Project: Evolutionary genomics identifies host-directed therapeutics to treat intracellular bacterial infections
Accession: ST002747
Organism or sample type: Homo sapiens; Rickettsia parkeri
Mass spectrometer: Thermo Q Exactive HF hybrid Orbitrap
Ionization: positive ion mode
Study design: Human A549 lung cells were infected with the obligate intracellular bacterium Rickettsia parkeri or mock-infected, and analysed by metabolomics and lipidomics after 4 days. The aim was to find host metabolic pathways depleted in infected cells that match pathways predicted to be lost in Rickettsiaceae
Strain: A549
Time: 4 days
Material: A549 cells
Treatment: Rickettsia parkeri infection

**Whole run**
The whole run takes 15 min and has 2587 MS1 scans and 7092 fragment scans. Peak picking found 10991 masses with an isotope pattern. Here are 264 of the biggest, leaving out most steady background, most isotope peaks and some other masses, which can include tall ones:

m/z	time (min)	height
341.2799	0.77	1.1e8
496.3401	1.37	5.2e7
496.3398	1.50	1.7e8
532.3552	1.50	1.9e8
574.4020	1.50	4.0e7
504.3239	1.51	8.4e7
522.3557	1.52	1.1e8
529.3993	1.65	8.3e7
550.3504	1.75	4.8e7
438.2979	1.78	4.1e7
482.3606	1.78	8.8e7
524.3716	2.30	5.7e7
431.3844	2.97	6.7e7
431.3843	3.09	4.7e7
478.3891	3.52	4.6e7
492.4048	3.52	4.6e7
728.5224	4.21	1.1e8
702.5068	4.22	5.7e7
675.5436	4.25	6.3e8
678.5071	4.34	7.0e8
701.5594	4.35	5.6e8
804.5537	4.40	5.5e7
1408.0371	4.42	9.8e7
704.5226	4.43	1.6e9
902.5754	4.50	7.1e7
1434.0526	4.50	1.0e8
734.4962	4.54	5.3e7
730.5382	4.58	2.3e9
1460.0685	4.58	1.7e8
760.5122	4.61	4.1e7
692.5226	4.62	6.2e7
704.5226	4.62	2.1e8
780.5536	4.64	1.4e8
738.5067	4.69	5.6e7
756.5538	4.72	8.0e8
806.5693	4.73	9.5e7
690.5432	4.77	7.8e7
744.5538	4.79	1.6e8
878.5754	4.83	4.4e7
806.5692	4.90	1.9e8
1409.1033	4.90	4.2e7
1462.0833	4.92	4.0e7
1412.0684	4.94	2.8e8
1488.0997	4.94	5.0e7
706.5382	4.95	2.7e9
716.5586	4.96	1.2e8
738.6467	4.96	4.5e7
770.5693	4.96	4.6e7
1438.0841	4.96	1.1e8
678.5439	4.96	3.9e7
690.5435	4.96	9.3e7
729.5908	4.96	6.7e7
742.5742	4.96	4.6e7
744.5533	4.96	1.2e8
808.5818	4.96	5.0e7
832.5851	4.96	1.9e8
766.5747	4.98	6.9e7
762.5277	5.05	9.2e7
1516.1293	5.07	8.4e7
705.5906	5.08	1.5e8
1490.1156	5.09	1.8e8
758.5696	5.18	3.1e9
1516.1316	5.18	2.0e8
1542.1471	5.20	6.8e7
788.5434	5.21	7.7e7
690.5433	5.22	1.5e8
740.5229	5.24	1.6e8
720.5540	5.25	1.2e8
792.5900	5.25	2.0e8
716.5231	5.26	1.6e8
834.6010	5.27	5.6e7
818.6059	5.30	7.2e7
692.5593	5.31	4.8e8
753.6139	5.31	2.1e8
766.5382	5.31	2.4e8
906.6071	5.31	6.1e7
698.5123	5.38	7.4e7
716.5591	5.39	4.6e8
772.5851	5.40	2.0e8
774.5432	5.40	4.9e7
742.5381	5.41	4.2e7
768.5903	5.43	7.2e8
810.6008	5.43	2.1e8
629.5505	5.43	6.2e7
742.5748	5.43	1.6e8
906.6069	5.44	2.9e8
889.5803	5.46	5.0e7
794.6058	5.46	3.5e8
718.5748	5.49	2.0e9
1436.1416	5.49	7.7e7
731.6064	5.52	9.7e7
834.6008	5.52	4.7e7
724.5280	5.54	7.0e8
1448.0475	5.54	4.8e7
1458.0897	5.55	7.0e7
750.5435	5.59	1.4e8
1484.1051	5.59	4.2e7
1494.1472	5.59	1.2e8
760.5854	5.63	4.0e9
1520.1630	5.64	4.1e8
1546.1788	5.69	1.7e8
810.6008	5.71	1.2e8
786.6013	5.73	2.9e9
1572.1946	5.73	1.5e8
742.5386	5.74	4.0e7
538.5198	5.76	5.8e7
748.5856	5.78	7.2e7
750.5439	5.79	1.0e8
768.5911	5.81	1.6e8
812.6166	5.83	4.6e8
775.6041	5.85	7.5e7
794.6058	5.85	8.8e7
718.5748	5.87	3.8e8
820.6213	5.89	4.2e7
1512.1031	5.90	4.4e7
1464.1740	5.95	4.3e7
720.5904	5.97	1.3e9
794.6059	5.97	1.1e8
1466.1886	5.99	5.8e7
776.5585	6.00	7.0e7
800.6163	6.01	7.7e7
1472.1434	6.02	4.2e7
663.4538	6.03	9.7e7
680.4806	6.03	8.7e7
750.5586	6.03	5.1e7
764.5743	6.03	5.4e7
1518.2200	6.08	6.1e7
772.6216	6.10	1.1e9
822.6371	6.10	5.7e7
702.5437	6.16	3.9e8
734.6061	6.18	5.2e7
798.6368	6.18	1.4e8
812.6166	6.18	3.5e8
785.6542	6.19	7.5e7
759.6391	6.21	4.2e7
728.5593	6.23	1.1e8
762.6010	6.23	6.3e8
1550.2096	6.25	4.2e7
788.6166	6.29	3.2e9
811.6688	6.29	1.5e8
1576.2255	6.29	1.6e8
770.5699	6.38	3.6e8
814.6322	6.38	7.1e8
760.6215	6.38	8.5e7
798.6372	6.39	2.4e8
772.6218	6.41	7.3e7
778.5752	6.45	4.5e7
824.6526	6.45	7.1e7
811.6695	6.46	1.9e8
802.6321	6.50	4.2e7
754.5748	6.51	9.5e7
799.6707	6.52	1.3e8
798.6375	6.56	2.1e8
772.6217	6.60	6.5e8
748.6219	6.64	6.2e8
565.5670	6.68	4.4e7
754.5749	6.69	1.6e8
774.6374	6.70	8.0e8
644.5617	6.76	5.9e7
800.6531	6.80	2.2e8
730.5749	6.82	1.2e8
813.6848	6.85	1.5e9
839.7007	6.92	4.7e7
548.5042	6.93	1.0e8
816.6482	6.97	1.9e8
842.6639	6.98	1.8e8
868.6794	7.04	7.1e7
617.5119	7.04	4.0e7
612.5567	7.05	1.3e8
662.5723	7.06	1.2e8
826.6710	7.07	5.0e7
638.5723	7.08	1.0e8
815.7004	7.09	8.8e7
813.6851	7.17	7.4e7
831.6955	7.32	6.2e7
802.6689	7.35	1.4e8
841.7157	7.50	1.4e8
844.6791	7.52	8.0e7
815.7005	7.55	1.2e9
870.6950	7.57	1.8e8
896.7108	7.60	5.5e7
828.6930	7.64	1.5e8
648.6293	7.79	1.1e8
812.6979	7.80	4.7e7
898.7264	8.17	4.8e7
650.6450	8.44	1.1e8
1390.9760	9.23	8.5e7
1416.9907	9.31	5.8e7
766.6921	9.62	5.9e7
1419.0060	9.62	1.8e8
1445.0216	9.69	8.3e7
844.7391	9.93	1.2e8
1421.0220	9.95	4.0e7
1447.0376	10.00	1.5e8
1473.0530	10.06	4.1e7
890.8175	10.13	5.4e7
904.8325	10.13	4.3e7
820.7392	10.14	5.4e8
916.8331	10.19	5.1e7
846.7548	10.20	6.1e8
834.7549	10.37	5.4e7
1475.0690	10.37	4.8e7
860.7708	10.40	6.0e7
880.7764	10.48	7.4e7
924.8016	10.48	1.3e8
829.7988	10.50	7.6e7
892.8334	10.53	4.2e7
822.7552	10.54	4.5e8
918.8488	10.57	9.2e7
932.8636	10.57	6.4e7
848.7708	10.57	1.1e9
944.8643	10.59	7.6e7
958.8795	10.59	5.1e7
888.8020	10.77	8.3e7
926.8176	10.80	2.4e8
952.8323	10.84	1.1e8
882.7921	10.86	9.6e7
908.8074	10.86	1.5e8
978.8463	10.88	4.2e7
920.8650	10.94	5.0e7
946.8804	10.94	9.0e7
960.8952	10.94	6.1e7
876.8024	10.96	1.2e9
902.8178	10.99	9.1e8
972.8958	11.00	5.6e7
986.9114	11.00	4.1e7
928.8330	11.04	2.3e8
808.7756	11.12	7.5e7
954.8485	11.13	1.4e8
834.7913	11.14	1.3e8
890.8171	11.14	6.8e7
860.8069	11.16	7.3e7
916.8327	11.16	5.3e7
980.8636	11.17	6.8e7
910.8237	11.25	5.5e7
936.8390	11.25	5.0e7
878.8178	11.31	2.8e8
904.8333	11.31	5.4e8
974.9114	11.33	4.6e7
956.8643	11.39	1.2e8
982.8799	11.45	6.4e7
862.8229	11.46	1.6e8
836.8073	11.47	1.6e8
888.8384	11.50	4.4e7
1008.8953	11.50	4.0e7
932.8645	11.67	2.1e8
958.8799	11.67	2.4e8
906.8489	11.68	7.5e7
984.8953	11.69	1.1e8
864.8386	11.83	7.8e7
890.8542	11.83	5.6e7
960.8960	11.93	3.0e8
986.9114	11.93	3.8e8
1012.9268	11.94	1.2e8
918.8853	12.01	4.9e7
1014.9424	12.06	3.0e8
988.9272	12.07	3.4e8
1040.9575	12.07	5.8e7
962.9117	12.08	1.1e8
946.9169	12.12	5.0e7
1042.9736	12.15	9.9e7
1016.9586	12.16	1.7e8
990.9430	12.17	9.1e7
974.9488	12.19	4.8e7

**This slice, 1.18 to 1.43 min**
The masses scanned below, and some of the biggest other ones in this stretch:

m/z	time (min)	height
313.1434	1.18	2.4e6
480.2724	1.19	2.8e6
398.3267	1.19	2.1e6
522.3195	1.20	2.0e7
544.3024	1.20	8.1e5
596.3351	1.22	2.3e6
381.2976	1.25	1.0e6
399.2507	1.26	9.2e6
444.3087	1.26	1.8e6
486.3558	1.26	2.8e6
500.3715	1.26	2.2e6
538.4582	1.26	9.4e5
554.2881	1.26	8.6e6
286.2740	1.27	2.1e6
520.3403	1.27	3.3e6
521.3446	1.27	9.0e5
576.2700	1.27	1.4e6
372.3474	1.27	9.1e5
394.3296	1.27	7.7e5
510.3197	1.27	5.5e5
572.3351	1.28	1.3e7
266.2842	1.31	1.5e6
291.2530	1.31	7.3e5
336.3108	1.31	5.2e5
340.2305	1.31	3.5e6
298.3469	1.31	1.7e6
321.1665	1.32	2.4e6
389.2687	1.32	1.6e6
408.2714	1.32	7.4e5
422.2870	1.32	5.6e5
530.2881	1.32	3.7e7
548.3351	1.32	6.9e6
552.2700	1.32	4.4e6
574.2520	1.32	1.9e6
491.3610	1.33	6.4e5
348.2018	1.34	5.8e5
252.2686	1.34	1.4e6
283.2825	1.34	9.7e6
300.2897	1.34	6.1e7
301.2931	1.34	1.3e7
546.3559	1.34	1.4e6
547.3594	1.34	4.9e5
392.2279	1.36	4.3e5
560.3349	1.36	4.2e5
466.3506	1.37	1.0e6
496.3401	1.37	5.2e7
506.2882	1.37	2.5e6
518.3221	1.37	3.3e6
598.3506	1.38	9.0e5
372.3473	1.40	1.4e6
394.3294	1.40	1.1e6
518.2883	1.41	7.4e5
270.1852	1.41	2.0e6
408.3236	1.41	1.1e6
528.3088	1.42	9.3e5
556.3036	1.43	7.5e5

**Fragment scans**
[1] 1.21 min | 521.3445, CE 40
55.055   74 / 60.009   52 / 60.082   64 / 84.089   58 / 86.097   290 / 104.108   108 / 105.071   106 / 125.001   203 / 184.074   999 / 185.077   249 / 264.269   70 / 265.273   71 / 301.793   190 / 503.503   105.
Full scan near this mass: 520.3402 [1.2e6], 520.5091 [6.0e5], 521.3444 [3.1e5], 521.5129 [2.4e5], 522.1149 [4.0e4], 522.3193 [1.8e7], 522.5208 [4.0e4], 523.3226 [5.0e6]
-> Probably LPC 18:2, C26H51NO7P, as [M]+. What was isolated is the M+1 isotope of that ion.

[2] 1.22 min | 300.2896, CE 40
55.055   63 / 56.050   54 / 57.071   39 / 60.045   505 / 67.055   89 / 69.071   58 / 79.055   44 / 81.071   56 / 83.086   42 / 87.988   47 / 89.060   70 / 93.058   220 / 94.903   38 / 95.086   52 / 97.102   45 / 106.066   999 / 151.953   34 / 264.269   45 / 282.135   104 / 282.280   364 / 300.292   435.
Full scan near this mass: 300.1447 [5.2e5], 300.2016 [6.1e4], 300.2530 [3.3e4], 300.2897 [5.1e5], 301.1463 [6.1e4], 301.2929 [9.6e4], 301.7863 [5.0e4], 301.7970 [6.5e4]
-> Ion C18H38NO2+, likely [M+H]+ of C18H37NO2; structure open. The spectrum may be mixed.

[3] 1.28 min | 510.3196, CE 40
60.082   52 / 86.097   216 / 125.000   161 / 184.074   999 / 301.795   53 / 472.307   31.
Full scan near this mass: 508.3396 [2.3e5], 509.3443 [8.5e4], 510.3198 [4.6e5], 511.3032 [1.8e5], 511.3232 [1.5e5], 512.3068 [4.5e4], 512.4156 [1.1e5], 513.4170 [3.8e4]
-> A weak lead: LPC 16:1;O, C24H48NO8P, [M+H]+.
Peak formulas, by exact mass:
- 184.074 C5H15NO4P+
- 125.000 C2H6O4P+
- 86.097 C5H12N+
- 60.082 C3H10N+

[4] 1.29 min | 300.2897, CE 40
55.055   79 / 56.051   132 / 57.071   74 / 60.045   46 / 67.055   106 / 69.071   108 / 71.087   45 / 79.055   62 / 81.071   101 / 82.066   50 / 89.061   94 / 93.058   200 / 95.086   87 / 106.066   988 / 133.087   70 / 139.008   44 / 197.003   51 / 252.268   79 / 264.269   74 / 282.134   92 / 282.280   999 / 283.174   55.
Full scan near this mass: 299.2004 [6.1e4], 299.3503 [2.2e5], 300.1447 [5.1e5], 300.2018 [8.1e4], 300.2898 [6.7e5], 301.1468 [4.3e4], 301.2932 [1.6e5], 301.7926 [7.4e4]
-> Ion C18H38NO2+, likely [M+H]+ of C18H37NO2; structure open.

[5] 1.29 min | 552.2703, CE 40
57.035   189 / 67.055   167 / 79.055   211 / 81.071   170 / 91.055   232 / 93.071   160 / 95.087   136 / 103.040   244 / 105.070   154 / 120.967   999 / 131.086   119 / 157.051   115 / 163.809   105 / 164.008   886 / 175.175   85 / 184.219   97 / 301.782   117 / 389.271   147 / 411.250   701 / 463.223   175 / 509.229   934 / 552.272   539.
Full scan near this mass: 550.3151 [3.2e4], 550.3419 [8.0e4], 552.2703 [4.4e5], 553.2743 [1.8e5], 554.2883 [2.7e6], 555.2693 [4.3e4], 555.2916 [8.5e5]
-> Ion C26H44NNaO8P+, likely [M+Na]+ of C26H44NO8P; structure open.
Peak formulas, by exact mass:
- 552.272 C26H44NNaO8P+ (precursor)
- 509.229 C24H39NaO8P+ (C2H5N lost)
- 463.223 C23H37NaO6P+ (C3H7NO2 lost)
- 389.271 C24H37O4+ (C2H7NNaO4P lost)
- 164.008 C6H5NaO4+•
- 157.051 C7H9O4+
- 131.086 C10H11+
- 105.070 C8H9+
- 103.040 C4H7O3+
- 95.087 C7H11+
- 93.071 C7H9+
- 91.055 C7H7+
- 81.071 C6H9+
- 79.055 C6H7+
- 67.055 C5H7+
- 57.035 C3H5O+
Structure candidates for C26H44NO8P [M+Na]+, most likely first:
- 0.14 CCCCCC=CCC=CCC=CCC=CCCCC(=O)OC(COC=O)COP(=O)(O)OCCN (in silico)
- 0.06 CCCCCC=CCC=CCC=CCC=CCCCC(=O)OCC(COP(=O)(O)OCCN)OC=O (in silico)
- 0.80 none of these

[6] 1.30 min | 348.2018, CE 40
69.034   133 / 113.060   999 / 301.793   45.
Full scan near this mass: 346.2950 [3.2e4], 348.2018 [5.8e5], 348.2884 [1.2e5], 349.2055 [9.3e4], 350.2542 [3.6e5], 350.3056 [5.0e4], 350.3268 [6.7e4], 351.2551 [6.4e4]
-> Tentatively Tetraethylene glycol dimethacrylate, C=C(C)C(=O)OCCOCCOCCOCCOC(=O)C(=C)C or a related isomer (C16H26O7, [M+NH4]+). Likely class: Carboxylic acids and derivatives.
Peak formulas, by exact mass:
- 113.060 C6H9O2+
- 69.034 C4H5O+
Structure candidates for C16H26O7 [M+NH4]+, most likely first:
- 0.33 Tetraethylene glycol dimethacrylate, C=C(C)C(=O)OCCOCCOCCOCCOC(=O)C(=C)C
- 0.04 C=C(C)C(=O)OCCOCC(OCC)OCCOC(=O)C(=C)C
- 0.63 none of these

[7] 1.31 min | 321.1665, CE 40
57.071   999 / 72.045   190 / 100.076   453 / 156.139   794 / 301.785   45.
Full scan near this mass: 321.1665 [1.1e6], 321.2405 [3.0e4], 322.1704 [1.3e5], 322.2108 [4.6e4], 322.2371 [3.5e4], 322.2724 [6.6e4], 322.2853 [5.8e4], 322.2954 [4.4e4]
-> Small ions: 100.076 C5H10NO+, 72.045 C3H6NO+, 57.071 C4H9+. No confident formula. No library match.

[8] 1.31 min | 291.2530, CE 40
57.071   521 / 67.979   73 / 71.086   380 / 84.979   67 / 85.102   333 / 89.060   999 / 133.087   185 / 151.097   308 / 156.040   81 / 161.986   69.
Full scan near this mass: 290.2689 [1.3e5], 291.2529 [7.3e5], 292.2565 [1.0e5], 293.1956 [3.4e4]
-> [M+H]+ of C16H34O4; probably 2-[2-(2-decoxyethoxy)ethoxy]ethanol, CCCCCCCCCCOCCOCCOCCO or a near isomer. Likely class: Organooxygen compounds.
Peak formulas, by exact mass:
- 151.097 C6H15O4+ (C10H20 lost)
- 85.102 C6H13+
- 71.086 C5H11+
- 57.071 C4H9+

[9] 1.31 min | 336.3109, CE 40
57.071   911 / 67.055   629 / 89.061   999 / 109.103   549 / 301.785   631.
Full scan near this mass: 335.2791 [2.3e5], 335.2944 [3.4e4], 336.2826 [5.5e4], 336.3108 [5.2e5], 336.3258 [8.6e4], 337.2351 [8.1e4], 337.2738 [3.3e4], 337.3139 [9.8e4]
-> Tentatively Triethylene Glycol Monododecyl Ether, CCCCCCCCCCCCOCCOCCOCCO or a related isomer (C18H38O4, [M+NH4]+). This scan alone may not settle the call.
Peak formulas, by exact mass:
- 109.103 C8H13+
- 67.055 C5H7+
- 57.071 C4H9+

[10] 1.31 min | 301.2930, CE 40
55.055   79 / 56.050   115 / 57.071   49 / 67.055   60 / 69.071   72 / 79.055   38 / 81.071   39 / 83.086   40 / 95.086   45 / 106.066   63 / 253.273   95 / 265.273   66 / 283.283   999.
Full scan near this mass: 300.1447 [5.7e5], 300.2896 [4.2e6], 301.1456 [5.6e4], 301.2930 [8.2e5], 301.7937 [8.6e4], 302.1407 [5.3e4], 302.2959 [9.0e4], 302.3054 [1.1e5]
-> The ion is C18H38NO2+. What was isolated is the M+1 isotope of that ion.

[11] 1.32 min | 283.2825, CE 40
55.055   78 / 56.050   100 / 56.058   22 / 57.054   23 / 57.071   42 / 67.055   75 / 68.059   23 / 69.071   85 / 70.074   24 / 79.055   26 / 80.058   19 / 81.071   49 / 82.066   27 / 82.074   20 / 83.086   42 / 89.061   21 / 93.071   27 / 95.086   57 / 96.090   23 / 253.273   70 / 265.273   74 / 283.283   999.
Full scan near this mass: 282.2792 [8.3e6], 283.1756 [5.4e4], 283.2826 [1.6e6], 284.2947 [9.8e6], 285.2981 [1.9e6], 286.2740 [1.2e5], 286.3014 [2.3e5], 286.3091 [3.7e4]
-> The ion is C18H36NO+. What was isolated is the M+1 isotope of that ion.

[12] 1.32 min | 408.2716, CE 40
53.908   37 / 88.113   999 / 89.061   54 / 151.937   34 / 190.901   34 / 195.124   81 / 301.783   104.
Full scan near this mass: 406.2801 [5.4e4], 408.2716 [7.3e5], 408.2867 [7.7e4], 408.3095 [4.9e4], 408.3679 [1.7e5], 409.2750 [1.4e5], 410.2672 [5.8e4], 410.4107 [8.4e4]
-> Small ions: 89.061 C4H9O2+, 88.113 C5H14N+. Ranked ion formulas (unconfirmed): C18H38N3O7+, score 0.22. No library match.

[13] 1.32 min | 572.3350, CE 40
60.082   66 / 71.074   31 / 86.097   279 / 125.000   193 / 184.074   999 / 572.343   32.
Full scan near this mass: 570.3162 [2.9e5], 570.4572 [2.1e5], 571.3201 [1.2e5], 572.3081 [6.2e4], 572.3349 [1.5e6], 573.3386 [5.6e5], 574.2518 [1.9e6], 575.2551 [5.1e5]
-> Ion formula probably C29H51NO8P+.
Peak formulas, by exact mass:
- 572.343 C29H51NO8P+ (precursor)
- 184.074 C5H15NO4P+
- 125.000 C2H6O4P+
- 86.097 C5H12N+
- 60.082 C3H10N+

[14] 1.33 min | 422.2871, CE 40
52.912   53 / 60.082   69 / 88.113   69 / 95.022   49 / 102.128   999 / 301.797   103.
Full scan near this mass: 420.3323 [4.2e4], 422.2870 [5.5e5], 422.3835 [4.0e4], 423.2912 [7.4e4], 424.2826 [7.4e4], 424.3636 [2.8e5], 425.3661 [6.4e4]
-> Small ions: 102.128 C6H16N+, 88.113 C5H14N+. Ranked ion formulas (unconfirmed): C19H40N3O7+, score 0.14. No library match.

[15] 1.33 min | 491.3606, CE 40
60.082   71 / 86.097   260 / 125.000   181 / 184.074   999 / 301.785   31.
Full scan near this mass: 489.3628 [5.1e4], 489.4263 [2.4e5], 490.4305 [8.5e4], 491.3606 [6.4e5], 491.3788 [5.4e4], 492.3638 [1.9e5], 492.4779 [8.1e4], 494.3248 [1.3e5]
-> Ion C25H52N2O5P+, likely [M+H]+ of C25H51N2O5P; structure open.
Peak formulas, by exact mass:
- 184.074 C5H15NO4P+
- 125.000 C2H6O4P+
- 86.097 C5H12N+
- 60.082 C3H10N+

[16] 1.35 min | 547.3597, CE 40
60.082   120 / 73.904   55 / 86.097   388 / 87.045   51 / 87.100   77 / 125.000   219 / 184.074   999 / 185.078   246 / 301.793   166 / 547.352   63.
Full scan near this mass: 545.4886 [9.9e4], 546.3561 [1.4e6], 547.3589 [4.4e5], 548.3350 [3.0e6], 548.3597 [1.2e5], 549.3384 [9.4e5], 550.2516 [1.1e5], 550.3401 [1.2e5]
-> A weak lead: PC 20:1, C28H54NO8P, [M+H-H2O]+. What was isolated is the M+1 isotope of that ion.

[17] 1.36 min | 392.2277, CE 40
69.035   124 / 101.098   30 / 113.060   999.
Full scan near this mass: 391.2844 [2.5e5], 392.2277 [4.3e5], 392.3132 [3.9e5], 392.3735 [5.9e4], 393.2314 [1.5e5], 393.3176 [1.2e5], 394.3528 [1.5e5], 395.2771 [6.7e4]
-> Ion formula probably C18H34NO8+. The spectrum may be mixed.
Peak formulas, by exact mass:
- 113.060 C6H9O2+
- 69.035 C4H5O+
Structure candidates for C18H30O8 [M+NH4]+, most likely first:
- 0.38 C=C(C)C(=O)OCCOCCOCCOCCOCCOC(=O)C(=C)C
- 0.03 C=C(C)C(=O)OCCOC(C)OCCOC(C)OCCOC(=O)C(=C)C
- 0.59 none of these

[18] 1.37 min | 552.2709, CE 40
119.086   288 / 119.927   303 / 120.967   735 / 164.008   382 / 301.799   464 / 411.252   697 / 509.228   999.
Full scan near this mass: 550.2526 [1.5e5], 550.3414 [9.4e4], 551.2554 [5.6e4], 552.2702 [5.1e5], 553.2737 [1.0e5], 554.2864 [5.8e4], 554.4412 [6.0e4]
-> The ion is C26H44NNaO8P+. Another ion of the same compound would help confirm this.

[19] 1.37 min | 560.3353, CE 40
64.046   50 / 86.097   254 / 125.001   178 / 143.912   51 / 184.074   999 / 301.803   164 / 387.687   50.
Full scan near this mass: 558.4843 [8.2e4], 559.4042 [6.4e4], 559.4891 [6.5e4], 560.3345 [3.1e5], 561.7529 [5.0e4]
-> The ion is C28H51NO8P+. Likely class: Glycerophospholipids.
Peak formulas, by exact mass:
- 184.074 C5H15NO4P+
- 125.001 C2H6O4P+
- 86.097 C5H12N+

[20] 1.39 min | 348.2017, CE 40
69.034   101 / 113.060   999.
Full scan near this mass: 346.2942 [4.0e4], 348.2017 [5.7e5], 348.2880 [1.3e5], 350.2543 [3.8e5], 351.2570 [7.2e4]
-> Tentatively Tetraethylene glycol dimethacrylate, C=C(C)C(=O)OCCOCCOCCOCCOC(=O)C(=C)C or a related isomer (C16H26O7, [M+NH4]+).
Peak formulas, by exact mass:
- 113.060 C6H9O2+
- 69.034 C4H5O+
Structure candidates for C16H26O7 [M+NH4]+, most likely first:
- 0.32 Tetraethylene glycol dimethacrylate, C=C(C)C(=O)OCCOCCOCCOCCOC(=O)C(=C)C
- 0.03 CC=CC(=O)OCCOCCOCCOCCOC(=O)C=CC
- 0.65 none of these

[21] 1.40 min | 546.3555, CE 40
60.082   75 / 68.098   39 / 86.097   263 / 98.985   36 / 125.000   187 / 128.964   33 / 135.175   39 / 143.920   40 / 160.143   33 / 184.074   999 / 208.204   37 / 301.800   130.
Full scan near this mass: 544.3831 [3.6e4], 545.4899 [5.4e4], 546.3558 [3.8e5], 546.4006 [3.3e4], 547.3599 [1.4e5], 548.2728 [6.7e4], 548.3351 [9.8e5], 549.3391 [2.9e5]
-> Ion C28H53NO7P+, likely [M+H]+ of C28H52NO7P; structure open. Likely class: Glycerophospholipids.
Peak formulas, by exact mass:
- 184.074 C5H15NO4P+
- 125.000 C2H6O4P+
- 86.097 C5H12N+
- 60.082 C3H10N+

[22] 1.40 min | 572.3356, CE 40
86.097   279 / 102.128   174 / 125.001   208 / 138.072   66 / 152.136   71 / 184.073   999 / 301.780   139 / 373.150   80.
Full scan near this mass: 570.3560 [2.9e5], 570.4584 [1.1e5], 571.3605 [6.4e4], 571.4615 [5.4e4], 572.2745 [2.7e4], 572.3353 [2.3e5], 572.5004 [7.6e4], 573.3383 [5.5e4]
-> Ion formula probably C29H51NO8P+.
Peak formulas, by exact mass:
- 125.001 C2H6O4P+
- 102.128 C6H16N+
- 86.097 C5H12N+

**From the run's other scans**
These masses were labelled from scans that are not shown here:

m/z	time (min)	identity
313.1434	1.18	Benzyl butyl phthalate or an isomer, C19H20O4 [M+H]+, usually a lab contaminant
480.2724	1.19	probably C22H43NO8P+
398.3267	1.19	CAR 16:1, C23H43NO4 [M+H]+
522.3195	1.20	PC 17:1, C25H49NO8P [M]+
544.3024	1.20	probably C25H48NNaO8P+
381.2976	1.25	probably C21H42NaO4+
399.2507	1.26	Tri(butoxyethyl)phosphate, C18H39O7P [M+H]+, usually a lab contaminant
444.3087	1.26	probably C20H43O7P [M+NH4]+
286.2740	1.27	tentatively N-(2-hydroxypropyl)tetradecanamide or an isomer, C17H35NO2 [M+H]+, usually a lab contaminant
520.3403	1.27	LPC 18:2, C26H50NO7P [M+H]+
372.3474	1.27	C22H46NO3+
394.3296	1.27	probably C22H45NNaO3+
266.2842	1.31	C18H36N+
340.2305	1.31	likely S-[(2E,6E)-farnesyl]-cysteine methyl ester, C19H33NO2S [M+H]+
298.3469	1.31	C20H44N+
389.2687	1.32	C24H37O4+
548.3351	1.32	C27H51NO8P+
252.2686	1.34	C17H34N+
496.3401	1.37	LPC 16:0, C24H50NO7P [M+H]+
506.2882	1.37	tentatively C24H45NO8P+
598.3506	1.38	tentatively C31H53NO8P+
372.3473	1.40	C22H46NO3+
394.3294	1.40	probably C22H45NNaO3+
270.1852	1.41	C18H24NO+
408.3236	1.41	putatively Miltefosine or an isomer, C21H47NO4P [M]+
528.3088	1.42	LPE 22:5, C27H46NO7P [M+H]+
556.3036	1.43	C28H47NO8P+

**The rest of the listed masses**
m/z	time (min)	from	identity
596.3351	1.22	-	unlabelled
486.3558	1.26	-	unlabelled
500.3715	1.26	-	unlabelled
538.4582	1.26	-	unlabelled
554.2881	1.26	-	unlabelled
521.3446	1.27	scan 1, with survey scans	probably an isotope peak of 520.3403
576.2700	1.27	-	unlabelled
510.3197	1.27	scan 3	tentatively LPC 16:1;O, C24H48NO8P [M+H]+
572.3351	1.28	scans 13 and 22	tentatively C29H51NO8P+
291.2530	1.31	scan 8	likely 2-[2-(2-decoxyethoxy)ethoxy]ethanol or an isomer, C16H34O4 [M+H]+, usually a lab contaminant
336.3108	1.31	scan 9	tentatively Triethylene Glycol Monododecyl Ether or an isomer, C18H38O4 [M+NH4]+, usually a lab contaminant
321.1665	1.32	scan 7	unlabelled
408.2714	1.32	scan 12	unlabelled
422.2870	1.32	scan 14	unlabelled
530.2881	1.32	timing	probably [M+H]+ of the molecule that gives 552.2700 (C26H44NO8P)
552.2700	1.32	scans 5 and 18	probably C26H44NO8P [M+Na]+
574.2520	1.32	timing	probably [M+2Na-H]+ of the molecule that gives 552.2700 (C26H44NO8P)
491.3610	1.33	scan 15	probably C25H51N2O5P [M+H]+
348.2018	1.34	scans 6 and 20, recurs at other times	tentatively Tetraethylene glycol dimethacrylate or an isomer, C16H26O7 [M+NH4]+, usually a lab contaminant (perhaps background, or a peak's tail)
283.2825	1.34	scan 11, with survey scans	probably an isotope peak of 282.2792
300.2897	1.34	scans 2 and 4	probably C18H37NO2 [M+H]+ (the spectrum may be mixed)
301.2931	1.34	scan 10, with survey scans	probably an isotope peak of 300.2897
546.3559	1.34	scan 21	probably C28H52NO7P [M+H]+
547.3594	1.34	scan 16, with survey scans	probably an isotope peak of 546.3559
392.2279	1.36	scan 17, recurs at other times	tentatively C18H34NO8+ (the spectrum may be mixed) (perhaps background, or a peak's tail)
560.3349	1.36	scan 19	C28H51NO8P+
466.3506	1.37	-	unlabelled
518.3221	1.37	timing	probably [M+Na]+ of the molecule that gives 496.3401 (LPC 16:0)
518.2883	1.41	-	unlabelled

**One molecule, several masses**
- At 1.32 min, 3 masses probably come from one molecule, C26H44NO8P: 552.2700 [M+Na]+, 530.2881 [M+H]+ and 574.2520 [M+2Na-H]+.
- At 1.37 min, 2 masses probably come from one molecule, LPC 16:0 (C24H50NO7P): 496.3401 [M+H]+ and 518.3221 [M+Na]+.